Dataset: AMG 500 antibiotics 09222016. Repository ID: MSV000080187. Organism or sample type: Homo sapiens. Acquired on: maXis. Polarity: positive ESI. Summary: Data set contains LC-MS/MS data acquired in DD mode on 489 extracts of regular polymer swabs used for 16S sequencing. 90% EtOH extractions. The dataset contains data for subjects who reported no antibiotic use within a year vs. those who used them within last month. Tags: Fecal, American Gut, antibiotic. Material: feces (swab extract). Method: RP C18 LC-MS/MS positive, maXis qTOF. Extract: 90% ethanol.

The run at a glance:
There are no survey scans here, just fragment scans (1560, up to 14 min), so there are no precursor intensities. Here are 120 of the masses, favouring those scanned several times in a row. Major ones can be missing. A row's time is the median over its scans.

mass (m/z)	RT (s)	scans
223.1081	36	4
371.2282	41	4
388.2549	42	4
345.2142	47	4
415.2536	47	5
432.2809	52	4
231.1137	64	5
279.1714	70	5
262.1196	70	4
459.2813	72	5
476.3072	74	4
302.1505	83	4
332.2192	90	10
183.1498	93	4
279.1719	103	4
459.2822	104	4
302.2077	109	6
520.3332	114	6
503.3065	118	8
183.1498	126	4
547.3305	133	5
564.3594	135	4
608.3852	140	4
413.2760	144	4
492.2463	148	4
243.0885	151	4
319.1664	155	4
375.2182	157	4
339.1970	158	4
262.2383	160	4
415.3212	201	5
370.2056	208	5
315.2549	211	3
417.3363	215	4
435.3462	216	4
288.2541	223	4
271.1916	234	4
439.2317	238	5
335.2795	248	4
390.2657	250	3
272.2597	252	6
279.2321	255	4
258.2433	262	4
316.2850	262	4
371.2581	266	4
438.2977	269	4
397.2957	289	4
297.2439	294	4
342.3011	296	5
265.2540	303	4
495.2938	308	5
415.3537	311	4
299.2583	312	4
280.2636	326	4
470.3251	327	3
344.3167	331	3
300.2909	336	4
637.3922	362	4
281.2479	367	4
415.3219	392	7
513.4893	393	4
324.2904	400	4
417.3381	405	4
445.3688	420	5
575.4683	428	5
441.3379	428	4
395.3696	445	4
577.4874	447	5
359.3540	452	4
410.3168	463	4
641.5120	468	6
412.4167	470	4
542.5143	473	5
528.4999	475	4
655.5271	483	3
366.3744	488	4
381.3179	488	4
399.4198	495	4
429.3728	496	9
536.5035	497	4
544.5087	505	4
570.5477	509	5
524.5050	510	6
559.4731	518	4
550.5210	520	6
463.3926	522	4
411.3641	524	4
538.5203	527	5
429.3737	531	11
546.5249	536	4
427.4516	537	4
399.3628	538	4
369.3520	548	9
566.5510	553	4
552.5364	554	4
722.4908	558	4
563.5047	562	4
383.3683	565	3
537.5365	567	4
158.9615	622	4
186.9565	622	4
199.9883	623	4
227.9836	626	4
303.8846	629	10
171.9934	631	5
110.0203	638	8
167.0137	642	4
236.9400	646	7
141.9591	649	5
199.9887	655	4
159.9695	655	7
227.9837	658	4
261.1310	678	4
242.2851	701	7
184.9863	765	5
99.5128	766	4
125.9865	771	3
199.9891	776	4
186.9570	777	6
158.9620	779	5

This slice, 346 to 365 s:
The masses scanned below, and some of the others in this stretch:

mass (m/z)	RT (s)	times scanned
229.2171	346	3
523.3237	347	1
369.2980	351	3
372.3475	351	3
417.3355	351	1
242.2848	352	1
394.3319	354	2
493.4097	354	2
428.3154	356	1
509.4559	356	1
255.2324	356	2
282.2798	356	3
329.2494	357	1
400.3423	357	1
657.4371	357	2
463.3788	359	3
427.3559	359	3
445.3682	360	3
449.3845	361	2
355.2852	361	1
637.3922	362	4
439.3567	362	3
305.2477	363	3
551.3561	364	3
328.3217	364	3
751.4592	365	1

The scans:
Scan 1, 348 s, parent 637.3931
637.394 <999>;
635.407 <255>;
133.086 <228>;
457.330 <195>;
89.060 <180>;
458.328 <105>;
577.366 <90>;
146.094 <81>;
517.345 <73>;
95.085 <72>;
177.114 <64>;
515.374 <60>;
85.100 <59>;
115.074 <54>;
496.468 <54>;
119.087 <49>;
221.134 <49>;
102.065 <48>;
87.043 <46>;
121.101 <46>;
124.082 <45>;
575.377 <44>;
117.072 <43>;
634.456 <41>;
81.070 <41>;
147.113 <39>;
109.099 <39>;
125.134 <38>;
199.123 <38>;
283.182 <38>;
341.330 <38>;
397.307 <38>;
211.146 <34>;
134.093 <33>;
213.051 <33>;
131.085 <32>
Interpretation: Neutral losses: C6H12O6 to 457.330. Small ions: 125.134 C9H17+, 121.101 C9H13+, 119.087 C9H11+, 102.065 C3H8N3O+, 89.060 C4H9O2+, 85.100 C6H13+, 81.070 C6H9+. Possible markers: 89.060 (polyethylene glycol unit).

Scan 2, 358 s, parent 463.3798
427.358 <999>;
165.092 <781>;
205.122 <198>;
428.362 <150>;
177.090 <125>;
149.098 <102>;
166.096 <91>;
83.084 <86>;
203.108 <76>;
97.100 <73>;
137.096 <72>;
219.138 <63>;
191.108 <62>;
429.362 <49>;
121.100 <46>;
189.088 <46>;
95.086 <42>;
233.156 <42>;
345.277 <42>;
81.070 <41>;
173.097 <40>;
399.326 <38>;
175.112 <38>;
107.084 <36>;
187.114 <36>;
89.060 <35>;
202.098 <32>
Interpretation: [M+H]+ of C29H50O4; a weak lead is Cc1c(C)c2c(c(C)c1O)CCC(C)(CCCC(C)CCCC(C)(O)CCCC(C)(C)O)O2 or something close to it. Confidence 0.51. Class: Prenol lipids.
Ranked candidates for C29H50O4 [M+H]+: Cc1c(C)c2c(c(C)c1O)CCC(C)(CCCC(C)CCCC(C)(O)CCCC(C)(C)O)O2: 0.37; CC1=C(C)C(=O)C(CCC(C)(O)CCCC(C)CCCC(C)CCCC(C)(C)O)=C(C)C1=O: 0.10; Cc1c(C)c2c(c(C)c1O)CCC(C)(CCCC(C)CC(O)CC(C)CCCC(C)(C)O)O2: 0.09; Cc1c(C)c2c(c(C)c1O)CC(O)C(C)(CCCC(C)CCCC(C)CCCC(C)CO)O2 (in silico): 0.04; something else: 0.40
Peaks: 427.358 = C29H47O2+ (loss of 2 H2O); 345.277 = C23H37O2+ (loss of C6H14O2); 219.138 = C14H19O2+; 205.122 = C13H17O2+; 203.108 = C13H15O2+; 191.108 = C12H15O2+; 177.090 = C11H13O2+; 173.097 = C12H13O+; 165.092 = C10H13O2+; 137.096 = C9H13O+; 121.100 = C9H13+; 97.100 = C7H13+; 95.086 = C7H11+; 81.070 = C6H9+

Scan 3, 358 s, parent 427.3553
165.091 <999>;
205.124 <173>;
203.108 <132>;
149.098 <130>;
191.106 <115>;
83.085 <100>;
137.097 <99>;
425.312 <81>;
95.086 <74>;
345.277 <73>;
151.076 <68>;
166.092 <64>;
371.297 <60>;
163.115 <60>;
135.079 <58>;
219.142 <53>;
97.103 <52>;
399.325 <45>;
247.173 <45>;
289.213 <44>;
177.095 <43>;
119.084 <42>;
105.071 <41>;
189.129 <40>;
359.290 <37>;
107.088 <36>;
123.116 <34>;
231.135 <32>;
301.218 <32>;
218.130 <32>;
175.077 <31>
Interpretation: Appears at about the same time as scan 2, and together they fit one molecule, C29H50O4, as [M+H]+ there and [M+H-2H2O]+ here. That would make the ion C29H47O2+.
Ranked candidates for C29H46O2 [M+H]+: CC(C)=CCCC(C)=CCCC(C)CCCC1(C)CCc2c(C)c(O)c(C)c(C)c2O1: 0.27; something else: 0.73
Peaks: 399.325 = C27H43O2+ (loss of C2H4); 371.297 = C25H39O2+ (loss of C4H8); 345.277 = C23H37O2+ (loss of C6H10); 205.124 = C13H17O2+; 203.108 = C13H15O2+; 191.106 = C12H15O2+; 165.091 = C10H13O2+; 151.076 = C9H11O2+; 137.097 = C9H13O+; 95.086 = C7H11+; 83.085 = C6H11+

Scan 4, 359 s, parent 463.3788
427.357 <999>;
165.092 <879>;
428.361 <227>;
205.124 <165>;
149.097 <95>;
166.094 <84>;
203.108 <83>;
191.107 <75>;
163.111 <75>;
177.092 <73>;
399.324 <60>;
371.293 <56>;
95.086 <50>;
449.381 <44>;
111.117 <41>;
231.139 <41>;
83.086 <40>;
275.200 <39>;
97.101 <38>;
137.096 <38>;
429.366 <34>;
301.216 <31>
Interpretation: [M+H]+ of C29H50O4; a weak lead is Cc1c(C)c2c(c(C)c1O)CCC(C)(CCCC(C)CCCC(C)(O)CCCC(C)(C)O)O2 or something close to it. Confidence 0.51. Class: Prenol lipids.
Ranked candidates for C29H50O4 [M+H]+: Cc1c(C)c2c(c(C)c1O)CCC(C)(CCCC(C)CCCC(C)(O)CCCC(C)(C)O)O2: 0.37; CC1=C(C)C(=O)C(CCC(C)(O)CCCC(C)CCCC(C)CCCC(C)(C)O)=C(C)C1=O: 0.10; Cc1c(C)c2c(c(C)c1O)CCC(C)(CCCC(C)CC(O)CC(C)CCCC(C)(C)O)O2: 0.09; Cc1c(C)c2c(c(C)c1O)CC(O)C(C)(CCCC(C)CCCC(C)CCCC(C)CO)O2 (in silico): 0.04; something else: 0.40
Peaks: 427.357 = C29H47O2+ (loss of 2 H2O); 399.324 = C27H43O2+; 231.139 = C15H19O2+; 205.124 = C13H17O2+; 203.108 = C13H15O2+; 191.107 = C12H15O2+; 177.092 = C11H13O2+; 165.092 = C10H13O2+; 163.111 = C11H15O+; 149.097 = C10H13O+; 111.117 = C8H15+; 95.086 = C7H11+

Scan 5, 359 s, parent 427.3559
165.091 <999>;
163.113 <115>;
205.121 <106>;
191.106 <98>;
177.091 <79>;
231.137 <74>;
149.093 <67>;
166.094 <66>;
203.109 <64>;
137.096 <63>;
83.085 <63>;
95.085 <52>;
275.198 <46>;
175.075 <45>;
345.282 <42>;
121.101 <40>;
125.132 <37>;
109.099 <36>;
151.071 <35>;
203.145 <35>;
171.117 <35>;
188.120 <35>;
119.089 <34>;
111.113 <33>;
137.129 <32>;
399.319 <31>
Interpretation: Elutes with scan 2, and the two masses fit one molecule, C29H50O4, as [M+H]+ there and [M+H-2H2O]+ here. From this scan alone: Tentatively CC(C)=CCCC(C)=CCCC(C)CCCC1(C)CCc2c(C)c(O)c(C)c(C)c2O1 (C29H46O2, [M+H]+). Confidence 0.53. Class: Prenol lipids.
Ranked candidates for C29H46O2 [M+H]+: CC(C)=CCCC(C)=CCCC(C)CCCC1(C)CCc2c(C)c(O)c(C)c(C)c2O1: 0.53; something else: 0.47
Peaks: 345.282 = C23H37O2+ (loss of C6H10); 231.137 = C15H19O2+ (loss of C14H28); 205.121 = C13H17O2+; 191.106 = C12H15O2+; 177.091 = C11H13O2+; 175.075 = C11H11O2+; 165.091 = C10H13O2+; 163.113 = C11H15O+; 137.096 = C9H13O+; 95.085 = C7H11+; 83.085 = C6H11+

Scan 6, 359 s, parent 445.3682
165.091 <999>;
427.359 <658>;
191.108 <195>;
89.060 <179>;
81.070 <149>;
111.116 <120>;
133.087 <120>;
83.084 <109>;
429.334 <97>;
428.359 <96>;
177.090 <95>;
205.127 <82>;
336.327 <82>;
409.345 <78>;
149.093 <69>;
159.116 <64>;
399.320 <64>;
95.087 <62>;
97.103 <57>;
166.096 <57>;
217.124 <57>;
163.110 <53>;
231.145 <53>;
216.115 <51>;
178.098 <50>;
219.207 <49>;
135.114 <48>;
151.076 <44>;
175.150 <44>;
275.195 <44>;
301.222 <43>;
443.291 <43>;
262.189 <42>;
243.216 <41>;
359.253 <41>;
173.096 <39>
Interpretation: Likely formula C29H48O3 ([M+H]+, ion C29H49O3+). Confidence 0.82.
Ranked candidates for C29H48O3 [M+H]+: Cc1c(C)c2c(c(C)c1O)CCC(C)(C(=O)CCC(C)CCCC(C)CCCC(C)C)O2 (in silico): 0.05; Cc1c(C)c2c(c(C)c1O)CC(=O)C(C)(CCCC(C)CCCC(C)CCCC(C)C)O2: 0.04; Cc1c(C)c2c(c(C)c1O)CCC(C)(CCCC(C)CCCC(C)CCCC(C)C=O)O2 (in silico): 0.04; Cc1c(C)c2c(c(C=O)c1O)CCC(C)(CCCC(C)CCCC(C)CCCC(C)C)O2: 0.03; something else: 0.84
Peaks: 429.334 = C28H45O3+ (loss of CH4); 427.359 = C29H47O2+ (loss of H2O); 409.345 = C29H45O+ (loss of 2 H2O); 217.124 = C14H17O2+; 191.108 = C12H15O2+; 177.090 = C11H13O2+; 165.091 = C10H13O2+; 159.116 = C12H15+; 151.076 = C9H11O2+; 95.087 = C7H11+; 83.084 = C6H11+; 81.070 = C6H9+

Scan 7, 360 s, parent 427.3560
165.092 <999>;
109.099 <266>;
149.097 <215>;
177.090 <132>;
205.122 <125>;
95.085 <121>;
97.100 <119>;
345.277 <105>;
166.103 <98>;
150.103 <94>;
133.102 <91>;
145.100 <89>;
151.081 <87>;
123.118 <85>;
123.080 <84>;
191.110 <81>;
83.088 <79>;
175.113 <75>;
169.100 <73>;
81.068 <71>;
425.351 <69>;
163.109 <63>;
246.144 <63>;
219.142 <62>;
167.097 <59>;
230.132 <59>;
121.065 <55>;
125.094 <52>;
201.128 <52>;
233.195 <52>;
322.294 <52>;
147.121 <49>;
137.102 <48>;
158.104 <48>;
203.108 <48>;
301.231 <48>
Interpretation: Appears at about the same time as scan 2, and the two masses fit one molecule, C29H50O4, as [M+H]+ there and [M+H-2H2O]+ here. So this ion is probably C29H47O2+.
Ranked candidates for C29H46O2 [M+H]+: CC(C)=CCCC(C)=CCCC(C)CCCC1(C)CCc2c(C)c(O)c(C)c(C)c2O1: 0.39; something else: 0.61
Peaks: 345.277 = C23H37O2+ (loss of C6H10); 205.122 = C13H17O2+; 203.108 = C13H15O2+; 201.128 = C14H17O+; 165.092 = C10H13O2+; 149.097 = C10H13O+; 145.100 = C11H13+; 133.102 = C10H13+; 123.118 = C9H15+; 123.080 = C8H11O+; 121.065 = C8H9O+; 97.100 = C7H13+; 95.085 = C7H11+

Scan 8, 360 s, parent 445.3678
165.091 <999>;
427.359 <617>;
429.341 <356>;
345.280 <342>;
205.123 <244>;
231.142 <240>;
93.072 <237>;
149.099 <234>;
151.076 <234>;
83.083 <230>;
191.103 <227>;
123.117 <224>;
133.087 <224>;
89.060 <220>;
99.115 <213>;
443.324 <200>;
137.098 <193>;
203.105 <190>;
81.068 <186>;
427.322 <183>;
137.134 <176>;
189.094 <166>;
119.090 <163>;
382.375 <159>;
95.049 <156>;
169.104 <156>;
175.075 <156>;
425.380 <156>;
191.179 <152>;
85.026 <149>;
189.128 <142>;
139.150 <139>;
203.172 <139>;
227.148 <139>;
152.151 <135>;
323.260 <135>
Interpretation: The ion is C29H49O3+. Confidence 0.94.
Peaks: 427.359 = C29H47O2+ (loss of H2O); 345.280 = C23H37O2+ (loss of C6H12O); 323.260 = C20H35O3+ (loss of C9H14); 205.123 = C13H17O2+; 203.105 = C13H15O2+; 191.179 = C14H23+; 189.128 = C13H17O+; 175.075 = C11H11O2+; 165.091 = C10H13O2+; 151.076 = C9H11O2+; 139.150 = C10H19+; 137.134 = C10H17+; 123.117 = C9H15+; 95.049 = C6H7O+

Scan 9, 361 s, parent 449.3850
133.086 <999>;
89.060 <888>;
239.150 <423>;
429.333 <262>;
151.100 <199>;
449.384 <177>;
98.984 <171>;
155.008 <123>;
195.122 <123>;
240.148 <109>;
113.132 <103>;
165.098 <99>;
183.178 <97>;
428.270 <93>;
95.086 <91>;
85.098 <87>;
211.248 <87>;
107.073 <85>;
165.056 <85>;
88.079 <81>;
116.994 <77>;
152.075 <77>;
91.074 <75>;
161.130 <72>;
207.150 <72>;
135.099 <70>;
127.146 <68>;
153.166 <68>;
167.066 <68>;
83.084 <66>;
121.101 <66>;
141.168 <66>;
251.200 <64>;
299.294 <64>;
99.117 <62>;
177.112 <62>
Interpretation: Likely formula C25H52O6 ([M+H]+, ion C25H53O6+). Confidence 0.82. Class: Organooxygen compounds.
Ranked candidates for C25H52O6 [M+H]+: CCCCCCCCCCCCCCCOCCOCCOCCOCCOCCO: 0.39; something else: 0.61
Peaks: 449.384 = C25H53O6+ (precursor); 299.294 = C19H39O2+ (loss of C6H14O4); 239.150 = C10H23O6+; 195.122 = C8H19O5+; 121.101 = C9H13+; 113.132 = C8H17+; 99.117 = C7H15+; 95.086 = C7H11+; 83.084 = C6H11+

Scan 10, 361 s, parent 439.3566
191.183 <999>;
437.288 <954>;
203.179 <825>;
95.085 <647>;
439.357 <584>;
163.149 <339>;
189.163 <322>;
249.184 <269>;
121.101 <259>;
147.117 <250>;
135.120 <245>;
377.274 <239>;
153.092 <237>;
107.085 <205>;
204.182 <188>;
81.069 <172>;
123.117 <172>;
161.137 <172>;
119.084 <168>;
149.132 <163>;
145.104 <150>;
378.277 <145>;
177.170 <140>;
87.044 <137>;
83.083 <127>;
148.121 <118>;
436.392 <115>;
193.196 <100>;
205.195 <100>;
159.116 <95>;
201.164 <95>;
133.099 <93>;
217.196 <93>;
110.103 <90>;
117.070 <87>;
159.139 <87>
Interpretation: The ion is C30H47O2+. Confidence 0.99. Class: Prenol lipids.
Peaks: 439.357 = C30H47O2+ (precursor); 249.184 = C16H25O2+ (loss of C14H22); 217.196 = C16H25+; 205.195 = C15H25+; 203.179 = C15H23+; 201.164 = C15H21+; 193.196 = C14H25+; 189.163 = C14H21+; 163.149 = C12H19+; 159.116 = C12H15+; 153.092 = C9H13O2+; 149.132 = C11H17+; 147.117 = C11H15+; 123.117 = C9H15+; 121.101 = C9H13+; 117.070 = C9H9+; 107.085 = C8H11+; 95.085 = C7H11+; 87.044 = C4H7O2+

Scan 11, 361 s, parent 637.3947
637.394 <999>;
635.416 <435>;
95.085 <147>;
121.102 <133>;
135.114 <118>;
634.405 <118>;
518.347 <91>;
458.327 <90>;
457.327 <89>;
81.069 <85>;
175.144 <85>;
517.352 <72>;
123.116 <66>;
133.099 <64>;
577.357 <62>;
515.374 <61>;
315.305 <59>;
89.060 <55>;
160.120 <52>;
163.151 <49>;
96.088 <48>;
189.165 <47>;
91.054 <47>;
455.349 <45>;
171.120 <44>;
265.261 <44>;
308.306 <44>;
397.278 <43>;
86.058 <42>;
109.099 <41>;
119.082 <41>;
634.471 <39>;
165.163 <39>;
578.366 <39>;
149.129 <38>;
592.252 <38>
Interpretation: Tentative composition C35H57O10+.

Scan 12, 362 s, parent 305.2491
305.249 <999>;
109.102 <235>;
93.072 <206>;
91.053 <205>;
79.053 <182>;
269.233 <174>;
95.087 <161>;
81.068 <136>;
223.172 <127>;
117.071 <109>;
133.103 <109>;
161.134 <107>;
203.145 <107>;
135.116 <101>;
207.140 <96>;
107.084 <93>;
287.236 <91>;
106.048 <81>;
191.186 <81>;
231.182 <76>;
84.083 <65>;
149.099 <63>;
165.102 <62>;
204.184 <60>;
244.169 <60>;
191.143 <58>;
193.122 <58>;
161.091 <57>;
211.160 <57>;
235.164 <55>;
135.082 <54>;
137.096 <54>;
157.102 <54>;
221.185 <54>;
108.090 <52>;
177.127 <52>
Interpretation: The ion is C20H33O2+. A better scan would help confirm this.

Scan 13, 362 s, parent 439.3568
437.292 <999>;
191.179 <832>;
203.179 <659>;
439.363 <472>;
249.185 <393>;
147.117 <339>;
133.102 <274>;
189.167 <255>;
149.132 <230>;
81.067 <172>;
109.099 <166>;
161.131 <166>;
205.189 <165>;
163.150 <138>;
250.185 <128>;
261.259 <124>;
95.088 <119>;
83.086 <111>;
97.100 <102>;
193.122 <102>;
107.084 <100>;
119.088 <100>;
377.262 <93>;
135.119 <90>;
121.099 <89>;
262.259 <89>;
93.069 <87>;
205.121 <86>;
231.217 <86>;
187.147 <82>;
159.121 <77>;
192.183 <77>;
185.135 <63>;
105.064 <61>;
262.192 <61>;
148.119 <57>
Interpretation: The ion is C30H47O2+. Confidence 0.99. Class: Prenol lipids.
Peaks: 439.363 = C30H47O2+ (precursor); 261.259 = C19H33+ (loss of C11H14O2); 249.185 = C16H25O2+ (loss of C14H22); 205.121 = C13H17O2+; 203.179 = C15H23+; 193.122 = C12H17O2+; 191.179 = C14H23+; 187.147 = C14H19+; 149.132 = C11H17+; 147.117 = C11H15+; 133.102 = C10H13+; 97.100 = C7H13+; 93.069 = C7H9+; 83.086 = C6H11+

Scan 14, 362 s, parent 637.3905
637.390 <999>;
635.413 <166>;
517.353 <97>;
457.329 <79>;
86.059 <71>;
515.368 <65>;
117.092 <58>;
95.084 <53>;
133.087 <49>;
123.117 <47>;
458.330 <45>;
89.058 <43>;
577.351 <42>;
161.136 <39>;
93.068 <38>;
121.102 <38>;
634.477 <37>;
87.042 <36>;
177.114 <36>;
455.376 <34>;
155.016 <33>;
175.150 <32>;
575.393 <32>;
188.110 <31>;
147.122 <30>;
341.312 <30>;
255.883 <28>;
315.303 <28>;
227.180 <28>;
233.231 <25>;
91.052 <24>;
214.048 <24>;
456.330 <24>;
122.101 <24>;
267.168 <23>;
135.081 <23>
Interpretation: Neutral losses: C6H12O6 to 457.329. Small ions: 135.081 C9H11O+, 123.117 C9H15+, 121.102 C9H13+, 117.092 C6H13O2+.

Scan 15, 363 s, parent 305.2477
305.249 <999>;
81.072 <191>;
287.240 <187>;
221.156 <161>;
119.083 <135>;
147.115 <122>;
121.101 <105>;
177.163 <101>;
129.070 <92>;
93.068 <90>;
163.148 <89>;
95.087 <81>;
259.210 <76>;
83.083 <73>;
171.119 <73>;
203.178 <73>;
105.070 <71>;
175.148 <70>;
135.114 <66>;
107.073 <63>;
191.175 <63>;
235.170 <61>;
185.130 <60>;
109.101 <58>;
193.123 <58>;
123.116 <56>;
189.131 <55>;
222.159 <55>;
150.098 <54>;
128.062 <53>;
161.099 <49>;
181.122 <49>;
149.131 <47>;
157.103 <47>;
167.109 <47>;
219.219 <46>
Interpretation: The ion is C20H33O2+.

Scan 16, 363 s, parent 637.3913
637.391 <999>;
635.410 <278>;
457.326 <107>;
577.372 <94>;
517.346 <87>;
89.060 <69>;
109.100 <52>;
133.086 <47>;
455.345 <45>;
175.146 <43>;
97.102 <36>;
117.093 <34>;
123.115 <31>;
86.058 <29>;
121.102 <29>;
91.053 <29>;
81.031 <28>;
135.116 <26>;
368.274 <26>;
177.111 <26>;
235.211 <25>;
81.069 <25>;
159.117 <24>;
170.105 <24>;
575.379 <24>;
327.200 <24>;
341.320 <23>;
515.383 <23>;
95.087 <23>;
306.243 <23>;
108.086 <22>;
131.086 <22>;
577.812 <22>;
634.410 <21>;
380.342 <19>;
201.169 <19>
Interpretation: Tentative composition C33H58NaO10+. The call may need more than this one scan. Confidence 0.59.
Peaks: 637.391 = C33H58NaO10+ (precursor); 577.372 = C31H54NaO8+ (loss of C2H4O2); 457.326 = C27H46NaO4+ (loss of C6H12O6); 327.200 = C14H31O8+; 159.117 = C12H15+; 135.116 = C10H15+; 133.086 = C6H13O3+; 131.086 = C10H11+; 121.102 = C9H13+; 97.102 = C7H13+; 95.087 = C7H11+; 89.060 = C4H9O2+; 81.031 = C3H6NaO+

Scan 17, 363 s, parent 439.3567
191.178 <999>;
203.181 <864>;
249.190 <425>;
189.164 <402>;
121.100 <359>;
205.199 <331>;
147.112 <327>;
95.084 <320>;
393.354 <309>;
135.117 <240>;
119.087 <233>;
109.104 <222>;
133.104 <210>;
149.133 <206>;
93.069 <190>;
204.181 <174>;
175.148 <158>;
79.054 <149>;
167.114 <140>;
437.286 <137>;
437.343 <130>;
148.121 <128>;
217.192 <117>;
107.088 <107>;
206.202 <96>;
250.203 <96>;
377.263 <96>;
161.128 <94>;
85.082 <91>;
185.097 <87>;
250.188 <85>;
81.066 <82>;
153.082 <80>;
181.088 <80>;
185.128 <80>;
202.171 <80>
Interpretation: The ion is C30H47O2+. Confidence 0.97. Class: Prenol lipids. A better scan would help confirm this.
Peaks: 393.354 = C29H45+ (loss of CH2O2); 203.181 = C15H23+; 191.178 = C14H23+; 189.164 = C14H21+; 185.097 = C13H13O+; 175.148 = C13H19+; 149.133 = C11H17+; 135.117 = C10H15+; 93.069 = C7H9+; 79.054 = C6H7+

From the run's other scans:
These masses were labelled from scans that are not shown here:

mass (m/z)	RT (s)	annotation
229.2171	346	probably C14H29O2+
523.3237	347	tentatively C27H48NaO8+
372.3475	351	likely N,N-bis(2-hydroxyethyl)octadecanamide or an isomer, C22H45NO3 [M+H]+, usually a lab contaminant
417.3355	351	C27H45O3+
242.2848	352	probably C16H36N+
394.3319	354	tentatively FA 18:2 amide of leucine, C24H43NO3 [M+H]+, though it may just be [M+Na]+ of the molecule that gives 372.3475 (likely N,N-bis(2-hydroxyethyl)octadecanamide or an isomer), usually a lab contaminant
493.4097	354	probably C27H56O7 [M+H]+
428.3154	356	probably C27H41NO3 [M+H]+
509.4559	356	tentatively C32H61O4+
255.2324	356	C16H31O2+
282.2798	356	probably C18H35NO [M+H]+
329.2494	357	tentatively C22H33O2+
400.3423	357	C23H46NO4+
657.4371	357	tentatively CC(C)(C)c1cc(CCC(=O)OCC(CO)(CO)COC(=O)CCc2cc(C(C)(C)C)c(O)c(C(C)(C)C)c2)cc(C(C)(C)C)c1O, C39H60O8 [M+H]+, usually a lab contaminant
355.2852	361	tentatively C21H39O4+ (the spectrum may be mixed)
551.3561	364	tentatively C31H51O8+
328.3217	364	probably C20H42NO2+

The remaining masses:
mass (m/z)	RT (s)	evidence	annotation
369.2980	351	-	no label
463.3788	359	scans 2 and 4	tentatively Cc1c(C)c2c(c(C)c1O)CCC(C)(CCCC(C)CCCC(C)(O)CCCC(C)(C)O)O2 or an isomer, C29H50O4 [M+H]+
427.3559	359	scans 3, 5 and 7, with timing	tentatively CC(C)=CCCC(C)=CCCC(C)CCCC1(C)CCc2c(C)c(O)c(C)c(C)c2O1, C29H46O2 [M+H]+, though it may just be [M+H-2H2O]+ of the molecule that gives 463.3788 (C29H50O4)
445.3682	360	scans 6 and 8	probably C29H48O3 [M+H]+
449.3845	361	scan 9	probably C25H52O6 [M+H]+
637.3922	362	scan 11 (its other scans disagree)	tentatively C35H57O10+
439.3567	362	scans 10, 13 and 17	C30H47O2+
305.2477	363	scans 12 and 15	probably C20H33O2+
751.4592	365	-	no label